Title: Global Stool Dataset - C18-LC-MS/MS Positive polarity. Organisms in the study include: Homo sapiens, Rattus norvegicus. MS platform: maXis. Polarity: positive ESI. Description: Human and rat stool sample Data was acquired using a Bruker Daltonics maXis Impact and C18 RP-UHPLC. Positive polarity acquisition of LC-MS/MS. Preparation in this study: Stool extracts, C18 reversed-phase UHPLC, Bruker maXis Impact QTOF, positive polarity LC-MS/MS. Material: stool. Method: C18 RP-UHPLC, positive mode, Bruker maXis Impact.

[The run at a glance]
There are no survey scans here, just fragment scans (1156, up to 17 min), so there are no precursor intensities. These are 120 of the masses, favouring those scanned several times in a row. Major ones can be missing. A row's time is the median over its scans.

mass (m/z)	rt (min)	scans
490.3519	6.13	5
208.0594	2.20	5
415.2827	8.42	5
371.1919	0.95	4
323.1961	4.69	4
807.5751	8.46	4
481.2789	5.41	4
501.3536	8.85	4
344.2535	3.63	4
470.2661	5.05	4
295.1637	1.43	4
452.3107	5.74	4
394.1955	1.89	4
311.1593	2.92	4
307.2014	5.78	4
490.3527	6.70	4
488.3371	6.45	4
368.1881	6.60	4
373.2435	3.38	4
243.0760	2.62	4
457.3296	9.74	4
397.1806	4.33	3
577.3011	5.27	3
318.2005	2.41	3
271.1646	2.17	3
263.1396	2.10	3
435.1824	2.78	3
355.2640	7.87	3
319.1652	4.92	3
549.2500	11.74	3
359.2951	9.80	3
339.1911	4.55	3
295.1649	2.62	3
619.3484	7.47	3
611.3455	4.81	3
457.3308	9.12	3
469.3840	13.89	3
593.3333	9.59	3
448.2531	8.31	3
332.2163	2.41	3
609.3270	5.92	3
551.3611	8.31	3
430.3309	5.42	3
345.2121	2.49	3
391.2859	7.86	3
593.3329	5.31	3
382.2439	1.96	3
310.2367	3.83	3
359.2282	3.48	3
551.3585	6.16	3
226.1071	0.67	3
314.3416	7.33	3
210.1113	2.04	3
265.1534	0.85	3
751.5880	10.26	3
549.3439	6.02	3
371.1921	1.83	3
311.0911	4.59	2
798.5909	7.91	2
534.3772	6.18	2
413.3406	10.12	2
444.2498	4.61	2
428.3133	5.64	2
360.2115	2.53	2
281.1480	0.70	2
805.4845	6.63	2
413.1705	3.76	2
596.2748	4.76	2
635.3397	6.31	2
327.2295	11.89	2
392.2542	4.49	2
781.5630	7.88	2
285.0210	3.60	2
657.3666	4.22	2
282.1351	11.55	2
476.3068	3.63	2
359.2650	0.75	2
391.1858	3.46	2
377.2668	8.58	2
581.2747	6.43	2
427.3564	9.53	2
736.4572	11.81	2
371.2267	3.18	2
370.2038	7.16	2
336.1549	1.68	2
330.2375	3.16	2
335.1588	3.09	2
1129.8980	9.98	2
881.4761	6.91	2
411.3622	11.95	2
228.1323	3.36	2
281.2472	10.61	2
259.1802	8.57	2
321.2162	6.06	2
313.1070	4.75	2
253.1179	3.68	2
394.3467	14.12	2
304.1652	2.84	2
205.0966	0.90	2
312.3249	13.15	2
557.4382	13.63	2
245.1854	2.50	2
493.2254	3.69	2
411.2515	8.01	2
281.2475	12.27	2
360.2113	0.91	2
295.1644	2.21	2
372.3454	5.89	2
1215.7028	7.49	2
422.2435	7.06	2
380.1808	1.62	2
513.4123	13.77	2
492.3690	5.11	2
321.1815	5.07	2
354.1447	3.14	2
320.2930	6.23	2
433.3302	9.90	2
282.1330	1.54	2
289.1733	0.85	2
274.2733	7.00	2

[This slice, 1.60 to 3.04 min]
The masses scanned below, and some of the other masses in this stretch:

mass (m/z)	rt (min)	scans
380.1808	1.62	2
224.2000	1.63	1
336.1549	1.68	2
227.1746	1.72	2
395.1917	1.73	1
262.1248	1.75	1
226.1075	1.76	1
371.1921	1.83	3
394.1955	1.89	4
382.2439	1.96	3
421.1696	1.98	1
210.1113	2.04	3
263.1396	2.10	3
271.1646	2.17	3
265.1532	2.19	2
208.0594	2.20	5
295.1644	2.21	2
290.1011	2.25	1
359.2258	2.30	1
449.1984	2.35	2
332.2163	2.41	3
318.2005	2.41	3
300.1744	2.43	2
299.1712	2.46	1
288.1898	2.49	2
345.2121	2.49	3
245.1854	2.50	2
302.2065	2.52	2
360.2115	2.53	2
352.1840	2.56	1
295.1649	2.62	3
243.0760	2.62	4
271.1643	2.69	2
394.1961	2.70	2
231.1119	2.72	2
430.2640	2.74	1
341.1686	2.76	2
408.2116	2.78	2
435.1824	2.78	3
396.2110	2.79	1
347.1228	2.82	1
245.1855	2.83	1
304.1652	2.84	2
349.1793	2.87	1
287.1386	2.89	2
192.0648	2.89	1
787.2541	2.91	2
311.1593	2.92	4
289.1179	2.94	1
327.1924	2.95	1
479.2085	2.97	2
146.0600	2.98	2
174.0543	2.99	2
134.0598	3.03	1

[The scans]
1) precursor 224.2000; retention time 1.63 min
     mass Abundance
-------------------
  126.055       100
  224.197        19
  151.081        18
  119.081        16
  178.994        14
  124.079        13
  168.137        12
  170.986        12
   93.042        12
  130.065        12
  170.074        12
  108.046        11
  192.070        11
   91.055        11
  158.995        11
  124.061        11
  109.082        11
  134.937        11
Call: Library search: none. No confident formula. Neutral losses: C4H8 to 168.137.

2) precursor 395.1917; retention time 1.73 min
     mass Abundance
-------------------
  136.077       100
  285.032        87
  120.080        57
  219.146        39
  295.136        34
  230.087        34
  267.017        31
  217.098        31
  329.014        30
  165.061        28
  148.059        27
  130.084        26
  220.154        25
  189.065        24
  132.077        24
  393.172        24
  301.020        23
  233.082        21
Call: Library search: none. No confident formula. Low-mass fragments fit 120.080 C8H10N+.

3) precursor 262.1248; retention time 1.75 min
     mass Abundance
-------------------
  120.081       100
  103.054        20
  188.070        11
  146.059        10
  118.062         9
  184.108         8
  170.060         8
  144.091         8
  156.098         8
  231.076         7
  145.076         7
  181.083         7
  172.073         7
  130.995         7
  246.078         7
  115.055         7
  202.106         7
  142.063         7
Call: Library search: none. No confident formula. Low-mass fragments fit 120.081 C8H10N+, 115.055 C9H7+, 103.054 C8H7+.

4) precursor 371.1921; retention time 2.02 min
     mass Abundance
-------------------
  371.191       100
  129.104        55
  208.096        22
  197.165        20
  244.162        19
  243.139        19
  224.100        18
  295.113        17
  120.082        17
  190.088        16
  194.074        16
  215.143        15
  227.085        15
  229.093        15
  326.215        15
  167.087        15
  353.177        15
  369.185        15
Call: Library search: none. No confident formula. Low-mass fragments fit 120.082 C8H10N+.

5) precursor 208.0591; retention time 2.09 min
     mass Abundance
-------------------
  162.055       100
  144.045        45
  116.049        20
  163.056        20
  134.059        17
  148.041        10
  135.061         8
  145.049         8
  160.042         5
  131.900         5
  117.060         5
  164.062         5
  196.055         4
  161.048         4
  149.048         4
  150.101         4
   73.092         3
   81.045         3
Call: Ion C10H10NO4+, likely [M+H]+ of C10H9NO4; structure open. Class: Indoles and derivatives.
Peak formulas, by exact mass: 162.055 = C9H8NO2+ (CH2O2 lost); 144.045 = C9H6NO+ (CH2O2 + H2O lost); 134.059 = C8H8NO+ (C2H2O3 lost); 116.049 = C8H6N+ (C2H4O4 lost)
Ranked candidates for C10H9NO4 [M+H]+: 2-(7-hydroxy-2-oxo-1,3-dihydroindol-3-yl)acetic acid, O=C(O)CC1C(=O)Nc2c(O)cccc21 0.14; 2-(6-hydroxy-2-oxo-1,3-dihydroindol-3-yl)acetic acid, O=C(O)CC1C(=O)Nc2cc(O)ccc21 0.05; 2-(5-hydroxy-2-oxo-1,3-dihydroindol-3-yl)acetic acid, O=C(O)CC1C(=O)Nc2ccc(O)cc21 (in silico) 0.03; none of these 0.78

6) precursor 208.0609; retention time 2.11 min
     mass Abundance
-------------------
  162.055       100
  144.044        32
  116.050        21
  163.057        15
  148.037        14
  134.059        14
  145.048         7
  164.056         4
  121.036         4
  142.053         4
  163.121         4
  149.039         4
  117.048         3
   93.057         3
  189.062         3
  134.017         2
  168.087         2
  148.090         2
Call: Ion C10H10NO4+, likely [M+H]+ of C10H9NO4; structure open. Class: Indoles and derivatives.
Peak formulas, by exact mass: 162.055 = C9H8NO2+ (CH2O2 lost); 144.044 = C9H6NO+ (CH2O2 + H2O lost); 134.059 = C8H8NO+ (C2H2O3 lost); 116.050 = C8H6N+ (C2H4O4 lost)
Ranked candidates for C10H9NO4 [M+H]+: 2-(7-hydroxy-2-oxo-1,3-dihydroindol-3-yl)acetic acid, O=C(O)CC1C(=O)Nc2c(O)cccc21 0.14; 2-(6-hydroxy-2-oxo-1,3-dihydroindol-3-yl)acetic acid, O=C(O)CC1C(=O)Nc2cc(O)ccc21 0.05; 2-(5-hydroxy-2-oxo-1,3-dihydroindol-3-yl)acetic acid, O=C(O)CC1C(=O)Nc2ccc(O)cc21 (in silico) 0.03; none of these 0.78

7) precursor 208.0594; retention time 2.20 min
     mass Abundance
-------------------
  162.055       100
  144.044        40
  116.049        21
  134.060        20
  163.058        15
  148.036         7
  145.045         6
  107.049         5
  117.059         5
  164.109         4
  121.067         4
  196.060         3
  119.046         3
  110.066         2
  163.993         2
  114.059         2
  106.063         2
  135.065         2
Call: Ion C10H10NO4+, likely [M+H]+ of C10H9NO4; structure open. Class: Indoles and derivatives.
Peak formulas, by exact mass: 162.055 = C9H8NO2+ (CH2O2 lost); 144.044 = C9H6NO+ (CH2O2 + H2O lost); 134.060 = C8H8NO+ (C2H2O3 lost); 116.049 = C8H6N+ (C2H4O4 lost); 107.049 = C7H7O+
Ranked candidates for C10H9NO4 [M+H]+: 2-(7-hydroxy-2-oxo-1,3-dihydroindol-3-yl)acetic acid, O=C(O)CC1C(=O)Nc2c(O)cccc21 0.14; 2-(6-hydroxy-2-oxo-1,3-dihydroindol-3-yl)acetic acid, O=C(O)CC1C(=O)Nc2cc(O)ccc21 0.05; 2-(5-hydroxy-2-oxo-1,3-dihydroindol-3-yl)acetic acid, O=C(O)CC1C(=O)Nc2ccc(O)cc21 (in silico) 0.03; none of these 0.78

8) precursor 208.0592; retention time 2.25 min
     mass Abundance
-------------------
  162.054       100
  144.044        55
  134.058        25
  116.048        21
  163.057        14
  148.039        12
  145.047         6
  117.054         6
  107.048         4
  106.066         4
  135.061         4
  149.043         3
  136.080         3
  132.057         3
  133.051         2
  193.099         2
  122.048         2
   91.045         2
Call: Ion C10H10NO4+, likely [M+H]+ of C10H9NO4; structure open. Class: Indoles and derivatives.
Peak formulas, by exact mass: 162.054 = C9H8NO2+ (CH2O2 lost); 148.039 = C8H6NO2+ (C2H4O2 lost); 144.044 = C9H6NO+ (CH2O2 + H2O lost); 116.048 = C8H6N+ (C2H4O4 lost); 107.048 = C7H7O+
Ranked candidates for C10H9NO4 [M+H]+: 2-(7-hydroxy-2-oxo-1,3-dihydroindol-3-yl)acetic acid, O=C(O)CC1C(=O)Nc2c(O)cccc21 0.14; 2-(6-hydroxy-2-oxo-1,3-dihydroindol-3-yl)acetic acid, O=C(O)CC1C(=O)Nc2cc(O)ccc21 0.05; 2-(5-hydroxy-2-oxo-1,3-dihydroindol-3-yl)acetic acid, O=C(O)CC1C(=O)Nc2ccc(O)cc21 (in silico) 0.03; none of these 0.78

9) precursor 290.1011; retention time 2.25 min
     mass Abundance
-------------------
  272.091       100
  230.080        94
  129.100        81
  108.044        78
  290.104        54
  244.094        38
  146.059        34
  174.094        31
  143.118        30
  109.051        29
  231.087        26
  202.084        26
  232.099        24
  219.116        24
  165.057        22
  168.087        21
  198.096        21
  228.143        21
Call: Best ion formula, uncertain: C15H16NO5+.

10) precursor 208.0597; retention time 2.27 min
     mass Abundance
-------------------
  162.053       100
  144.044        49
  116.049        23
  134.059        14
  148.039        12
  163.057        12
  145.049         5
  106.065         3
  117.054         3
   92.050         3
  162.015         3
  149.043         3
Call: Ion C10H10NO4+, likely [M+H]+ of C10H9NO4; structure open. Class: Indoles and derivatives.
Peak formulas, by exact mass: 162.053 = C9H8NO2+ (CH2O2 lost); 148.039 = C8H6NO2+ (C2H4O2 lost); 144.044 = C9H6NO+ (CH2O2 + H2O lost); 134.059 = C8H8NO+ (C2H2O3 lost); 116.049 = C8H6N+ (C2H4O4 lost)
Ranked candidates for C10H9NO4 [M+H]+: 2-(7-hydroxy-2-oxo-1,3-dihydroindol-3-yl)acetic acid, O=C(O)CC1C(=O)Nc2c(O)cccc21 0.14; 2-(6-hydroxy-2-oxo-1,3-dihydroindol-3-yl)acetic acid, O=C(O)CC1C(=O)Nc2cc(O)ccc21 0.05; 2-(5-hydroxy-2-oxo-1,3-dihydroindol-3-yl)acetic acid, O=C(O)CC1C(=O)Nc2ccc(O)cc21 (in silico) 0.03; none of these 0.78

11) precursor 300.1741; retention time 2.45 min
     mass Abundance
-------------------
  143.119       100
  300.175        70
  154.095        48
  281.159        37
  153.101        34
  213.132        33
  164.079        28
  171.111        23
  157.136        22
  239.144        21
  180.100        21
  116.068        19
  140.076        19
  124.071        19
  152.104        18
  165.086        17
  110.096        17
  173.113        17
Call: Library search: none. No confident formula. Low-mass fragments fit 143.119 C7H15N2O+, 110.096 C7H12N+.

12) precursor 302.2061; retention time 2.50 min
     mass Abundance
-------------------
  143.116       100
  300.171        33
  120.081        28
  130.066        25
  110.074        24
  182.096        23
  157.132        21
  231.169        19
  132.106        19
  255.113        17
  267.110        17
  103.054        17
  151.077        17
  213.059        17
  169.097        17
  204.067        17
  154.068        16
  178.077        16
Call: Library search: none. No confident formula.

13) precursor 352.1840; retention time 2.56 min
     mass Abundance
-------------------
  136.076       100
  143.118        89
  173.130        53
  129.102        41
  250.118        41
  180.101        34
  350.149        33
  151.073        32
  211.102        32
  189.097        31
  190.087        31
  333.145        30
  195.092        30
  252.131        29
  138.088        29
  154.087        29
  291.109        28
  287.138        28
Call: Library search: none. No confident formula. Low-mass fragments fit 154.087 C8H12NO2+, 136.076 C8H10NO+.

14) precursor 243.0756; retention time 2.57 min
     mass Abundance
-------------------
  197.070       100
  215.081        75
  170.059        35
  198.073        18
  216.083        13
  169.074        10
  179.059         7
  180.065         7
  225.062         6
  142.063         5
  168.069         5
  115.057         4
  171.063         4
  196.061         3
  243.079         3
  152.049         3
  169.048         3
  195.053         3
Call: Ion C13H11N2O3+, likely [M+H]+ of C13H10N2O3; structure open.
Peak formulas, by exact mass: 215.081 = C12H11N2O2+ (CO lost); 197.070 = C12H9N2O+ (CH2O2 lost); 179.059 = C12H7N2+ (CH2O2 + H2O lost); 170.059 = C11H8NO+ (C2H3NO2 lost); 169.074 = C11H9N2+ (C2H2O3 lost)
Ranked candidates for C13H10N2O3 [M+H]+: Cc1nc(C(=O)O)cc2c1[nH]c1ccc(O)cc12 (in silico) 0.08; 5-(6-hydroxy-1H-indol-3-yl)-1H-pyrrole-2-carboxylic acid, O=C(O)c1ccc(-c2c[nH]c3cc(O)ccc23)[nH]1 0.04; Cc1nc(C(=O)O)cc2c1[nH]c1cc(O)ccc12 (in silico) 0.03; 5-(4-hydroxy-1H-indol-3-yl)-1H-pyrrole-2-carboxylic acid, O=C(O)c1ccc(-c2c[nH]c3cccc(O)c23)[nH]1 0.03; none of these 0.82

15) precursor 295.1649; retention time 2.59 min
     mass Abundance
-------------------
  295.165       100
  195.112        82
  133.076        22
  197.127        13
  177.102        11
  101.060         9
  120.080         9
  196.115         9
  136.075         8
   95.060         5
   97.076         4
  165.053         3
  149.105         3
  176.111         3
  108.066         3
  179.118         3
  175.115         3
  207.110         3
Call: The ion is C15H23N2O4+.
Peak formulas, by exact mass: 295.165 = C15H23N2O4+ precursor; 197.127 = C10H17N2O2+ (C5H6O2 lost); 195.112 = C10H15N2O2+; 177.102 = C10H13N2O+; 165.053 = C9H9O3+; 136.075 = C8H10NO+; 133.076 = C8H9N2+; 120.080 = C8H10N+; 101.060 = C5H9O2+; 97.076 = C5H9N2+; 95.060 = C5H7N2+

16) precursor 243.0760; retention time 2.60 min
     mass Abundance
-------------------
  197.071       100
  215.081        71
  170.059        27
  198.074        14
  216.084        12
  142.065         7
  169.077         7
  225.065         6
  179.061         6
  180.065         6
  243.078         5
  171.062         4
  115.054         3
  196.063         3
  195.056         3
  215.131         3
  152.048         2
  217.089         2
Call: Ion C13H11N2O3+, likely [M+H]+ of C13H10N2O3; structure open.
Peak formulas, by exact mass: 243.078 = C13H11N2O3+ precursor; 225.065 = C13H9N2O2+ (H2O lost); 215.081 = C12H11N2O2+ (CO lost); 197.071 = C12H9N2O+ (CH2O2 lost); 179.061 = C12H7N2+ (CH2O2 + H2O lost); 170.059 = C11H8NO+ (C2H3NO2 lost); 169.077 = C11H9N2+ (C2H2O3 lost); 142.065 = C10H8N+
Ranked candidates for C13H10N2O3 [M+H]+: Cc1nc(C(=O)O)cc2c1[nH]c1ccc(O)cc12 (in silico) 0.08; 5-(6-hydroxy-1H-indol-3-yl)-1H-pyrrole-2-carboxylic acid, O=C(O)c1ccc(-c2c[nH]c3cc(O)ccc23)[nH]1 0.04; Cc1nc(C(=O)O)cc2c1[nH]c1cc(O)ccc12 (in silico) 0.03; 5-(4-hydroxy-1H-indol-3-yl)-1H-pyrrole-2-carboxylic acid, O=C(O)c1ccc(-c2c[nH]c3cccc(O)c23)[nH]1 0.03; none of these 0.82

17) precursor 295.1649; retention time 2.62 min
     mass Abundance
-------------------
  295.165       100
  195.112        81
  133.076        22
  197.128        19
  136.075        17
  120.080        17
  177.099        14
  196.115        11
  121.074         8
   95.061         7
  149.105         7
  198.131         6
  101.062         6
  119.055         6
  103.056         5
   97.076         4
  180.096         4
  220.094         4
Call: The ion is C15H23N2O4+.
Peak formulas, by exact mass: 295.165 = C15H23N2O4+ precursor; 197.128 = C10H17N2O2+ (C5H6O2 lost); 195.112 = C10H15N2O2+; 136.075 = C8H10NO+; 133.076 = C8H9N2+; 120.080 = C8H10N+; 97.076 = C5H9N2+; 95.061 = C5H7N2+

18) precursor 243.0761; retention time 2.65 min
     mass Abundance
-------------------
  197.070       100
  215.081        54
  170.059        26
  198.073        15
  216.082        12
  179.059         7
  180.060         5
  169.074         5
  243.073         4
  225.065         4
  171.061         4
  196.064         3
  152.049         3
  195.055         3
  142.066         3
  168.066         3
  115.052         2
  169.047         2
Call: Ion C13H11N2O3+, likely [M+H]+ of C13H10N2O3; structure open.
Peak formulas, by exact mass: 243.073 = C13H11N2O3+ precursor; 225.065 = C13H9N2O2+ (H2O lost); 215.081 = C12H11N2O2+ (CO lost); 197.070 = C12H9N2O+ (CH2O2 lost); 179.059 = C12H7N2+ (CH2O2 + H2O lost); 170.059 = C11H8NO+ (C2H3NO2 lost)
Ranked candidates for C13H10N2O3 [M+H]+: Cc1nc(C(=O)O)cc2c1[nH]c1ccc(O)cc12 (in silico) 0.08; 5-(6-hydroxy-1H-indol-3-yl)-1H-pyrrole-2-carboxylic acid, O=C(O)c1ccc(-c2c[nH]c3cc(O)ccc23)[nH]1 0.04; Cc1nc(C(=O)O)cc2c1[nH]c1cc(O)ccc12 (in silico) 0.03; 5-(4-hydroxy-1H-indol-3-yl)-1H-pyrrole-2-carboxylic acid, O=C(O)c1ccc(-c2c[nH]c3cccc(O)c23)[nH]1 0.03; none of these 0.82

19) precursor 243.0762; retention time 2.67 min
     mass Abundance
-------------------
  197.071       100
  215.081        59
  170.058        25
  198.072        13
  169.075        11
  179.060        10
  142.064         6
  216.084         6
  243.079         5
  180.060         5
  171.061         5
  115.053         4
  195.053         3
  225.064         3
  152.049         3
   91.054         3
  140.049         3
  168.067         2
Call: The ion is C13H11N2O3+.
Peak formulas, by exact mass: 215.081 = C12H11N2O2+ (CO lost); 197.071 = C12H9N2O+ (CH2O2 lost); 179.060 = C12H7N2+ (CH2O2 + H2O lost); 170.058 = C11H8NO+ (C2H3NO2 lost); 169.075 = C11H9N2+ (C2H2O3 lost); 142.064 = C10H8N+

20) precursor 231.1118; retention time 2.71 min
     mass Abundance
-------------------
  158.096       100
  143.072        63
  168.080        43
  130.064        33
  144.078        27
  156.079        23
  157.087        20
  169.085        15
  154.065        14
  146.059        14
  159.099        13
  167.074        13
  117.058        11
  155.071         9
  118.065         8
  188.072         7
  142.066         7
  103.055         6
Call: Tentative: Tetrahydroharman-3-carboxylic acid (C13H14N2O2, [M+H]+), CC1NC(C(=O)O)Cc2c1[nH]c1ccccc21, or a close isomer. Class: Alkaloids and derivatives > Harmala alkaloids.
Peak formulas, by exact mass: 168.080 = C12H10N+ (CH5NO2 lost); 158.096 = C11H12N+ (C2H3NO2 lost); 156.079 = C11H10N+ (C2H5NO2 lost); 154.065 = C11H8N+ (C2H7NO2 lost); 146.059 = C9H8NO+ (C4H7NO lost); 142.066 = C10H8N+ (C3H7NO2 lost); 130.064 = C9H8N+; 118.065 = C8H8N+

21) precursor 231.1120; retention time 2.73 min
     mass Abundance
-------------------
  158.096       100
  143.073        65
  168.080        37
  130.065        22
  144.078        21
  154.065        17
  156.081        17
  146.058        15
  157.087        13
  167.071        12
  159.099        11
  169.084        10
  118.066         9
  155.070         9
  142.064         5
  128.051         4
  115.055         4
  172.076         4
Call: Level 2: Tetrahydroharman-3-carboxylic acid | C13H14N2O2 | [M+H]+ | CC1NC(C(=O)O)Cc2c1[nH]c1ccccc21. Belongs to Alkaloids and derivatives / Harmala alkaloids.
Peak formulas, by exact mass: 168.080 = C12H10N+ (CH5NO2 lost); 158.096 = C11H12N+ (C2H3NO2 lost); 156.081 = C11H10N+ (C2H5NO2 lost); 154.065 = C11H8N+ (C2H7NO2 lost); 146.058 = C9H8NO+ (C4H7NO lost); 142.064 = C10H8N+ (C3H7NO2 lost); 130.065 = C9H8N+ indolylmethyl (quinolinium)

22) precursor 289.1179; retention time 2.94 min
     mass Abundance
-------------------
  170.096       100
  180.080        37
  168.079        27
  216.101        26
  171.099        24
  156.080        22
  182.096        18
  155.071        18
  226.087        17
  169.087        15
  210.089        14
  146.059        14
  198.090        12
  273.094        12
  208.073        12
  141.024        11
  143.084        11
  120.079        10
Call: Ion C15H17N2O4+, likely [M+H]+ of C15H16N2O4; structure open.
Peak formulas, by exact mass: 226.087 = C14H12NO2+ (CH5NO2 lost); 216.101 = C13H14NO2+ (C2H3NO2 lost); 198.090 = C13H12NO+ (C2H5NO3 lost); 182.096 = C13H12N+; 180.080 = C13H10N+; 170.096 = C12H12N+; 168.079 = C12H10N+; 156.080 = C11H10N+; 146.059 = C9H8NO+
Ranked candidates for C15H16N2O4 [M+H]+: O=C(O)CCC1NC(C(=O)O)Cc2c1[nH]c1ccccc21 0.49; O=C(O)CCC1(C(=O)O)NCCc2c1[nH]c1ccccc21 0.09; none of these 0.42

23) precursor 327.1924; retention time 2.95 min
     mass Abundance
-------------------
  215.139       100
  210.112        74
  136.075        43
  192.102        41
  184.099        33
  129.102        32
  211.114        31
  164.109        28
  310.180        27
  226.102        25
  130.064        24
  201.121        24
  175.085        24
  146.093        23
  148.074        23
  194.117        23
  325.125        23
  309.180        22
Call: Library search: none. Tentative formulas, best first: C16H27N2O5+ 0.18. Neutral losses: H2O to 309.180.

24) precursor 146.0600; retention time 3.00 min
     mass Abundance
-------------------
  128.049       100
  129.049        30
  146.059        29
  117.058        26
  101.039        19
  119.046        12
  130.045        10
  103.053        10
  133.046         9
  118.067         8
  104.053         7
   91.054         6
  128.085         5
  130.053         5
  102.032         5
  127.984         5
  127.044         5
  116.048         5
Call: Best ion formula, uncertain: C9H8NO+. Possibly formed in the source.
Peak formulas, by exact mass: 146.059 = C9H8NO+ precursor; 128.049 = C9H6N+ (H2O lost); 103.053 = C8H7+ (HNCO lost); 101.039 = C8H5+ (CH3NO lost); 91.054 = C7H7+ (C2HNO lost)

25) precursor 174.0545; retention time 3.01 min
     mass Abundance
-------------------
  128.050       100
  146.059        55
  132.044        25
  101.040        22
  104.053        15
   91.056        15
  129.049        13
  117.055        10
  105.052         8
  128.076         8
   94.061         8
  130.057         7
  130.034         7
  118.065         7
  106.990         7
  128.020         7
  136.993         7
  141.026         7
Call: Best ion formula, uncertain: C10H8NO2+. Another ion of the same compound would help confirm this.
Peak formulas, by exact mass: 146.059 = C9H8NO+ (CO lost); 132.044 = C8H6NO+ (C2H2O lost); 128.050 = C9H6N+ (CH2O2 lost); 118.065 = C8H8N+ (C2O2 lost)

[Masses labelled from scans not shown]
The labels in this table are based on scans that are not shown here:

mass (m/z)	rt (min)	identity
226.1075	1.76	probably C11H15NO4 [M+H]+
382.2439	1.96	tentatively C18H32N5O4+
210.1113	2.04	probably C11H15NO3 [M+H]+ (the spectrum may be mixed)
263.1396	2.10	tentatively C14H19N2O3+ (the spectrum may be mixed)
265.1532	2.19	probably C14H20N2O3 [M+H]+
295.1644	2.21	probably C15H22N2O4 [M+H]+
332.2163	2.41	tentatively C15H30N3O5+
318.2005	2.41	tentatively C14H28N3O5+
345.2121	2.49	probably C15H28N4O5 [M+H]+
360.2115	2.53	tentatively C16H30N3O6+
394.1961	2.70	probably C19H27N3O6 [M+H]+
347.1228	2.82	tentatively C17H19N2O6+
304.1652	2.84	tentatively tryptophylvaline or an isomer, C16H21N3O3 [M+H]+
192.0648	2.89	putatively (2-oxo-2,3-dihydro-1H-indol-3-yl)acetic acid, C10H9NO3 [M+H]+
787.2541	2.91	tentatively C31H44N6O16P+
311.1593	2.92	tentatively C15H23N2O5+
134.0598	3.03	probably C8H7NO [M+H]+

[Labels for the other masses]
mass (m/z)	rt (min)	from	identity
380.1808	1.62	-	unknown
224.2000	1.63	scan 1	unknown
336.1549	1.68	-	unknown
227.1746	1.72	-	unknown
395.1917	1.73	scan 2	unknown
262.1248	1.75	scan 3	unknown
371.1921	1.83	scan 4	unknown
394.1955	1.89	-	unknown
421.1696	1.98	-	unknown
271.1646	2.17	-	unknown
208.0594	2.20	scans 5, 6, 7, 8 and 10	probably C10H9NO4 [M+H]+
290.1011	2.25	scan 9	tentatively C15H16NO5+
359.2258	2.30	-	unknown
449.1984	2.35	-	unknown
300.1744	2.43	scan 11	unknown
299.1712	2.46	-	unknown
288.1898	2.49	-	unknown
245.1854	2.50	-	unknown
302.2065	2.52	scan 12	unknown
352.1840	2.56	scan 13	unknown
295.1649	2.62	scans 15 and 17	C15H23N2O4+
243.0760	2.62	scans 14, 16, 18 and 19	probably C13H10N2O3 [M+H]+
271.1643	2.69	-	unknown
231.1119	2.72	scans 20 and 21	putatively Tetrahydroharman-3-carboxylic acid, C13H14N2O2 [M+H]+
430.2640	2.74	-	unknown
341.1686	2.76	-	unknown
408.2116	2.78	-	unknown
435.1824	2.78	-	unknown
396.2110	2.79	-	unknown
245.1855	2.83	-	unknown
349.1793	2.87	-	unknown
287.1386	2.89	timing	probably [M+H-NH3]+ of the molecule that gives 304.1652 (tentatively tryptophylvaline or an isomer)
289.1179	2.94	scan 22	probably C15H16N2O4 [M+H]+
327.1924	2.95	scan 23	unknown
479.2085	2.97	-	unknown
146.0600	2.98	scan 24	tentatively C9H8NO+
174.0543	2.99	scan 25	tentatively C10H8NO2+

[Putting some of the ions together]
- At 2.84 min, 2 masses probably come from one molecule, tentatively tryptophylvaline or an isomer (C16H21N3O3): 304.1652 [M+H]+ and 287.1386 [M+H-NH3]+.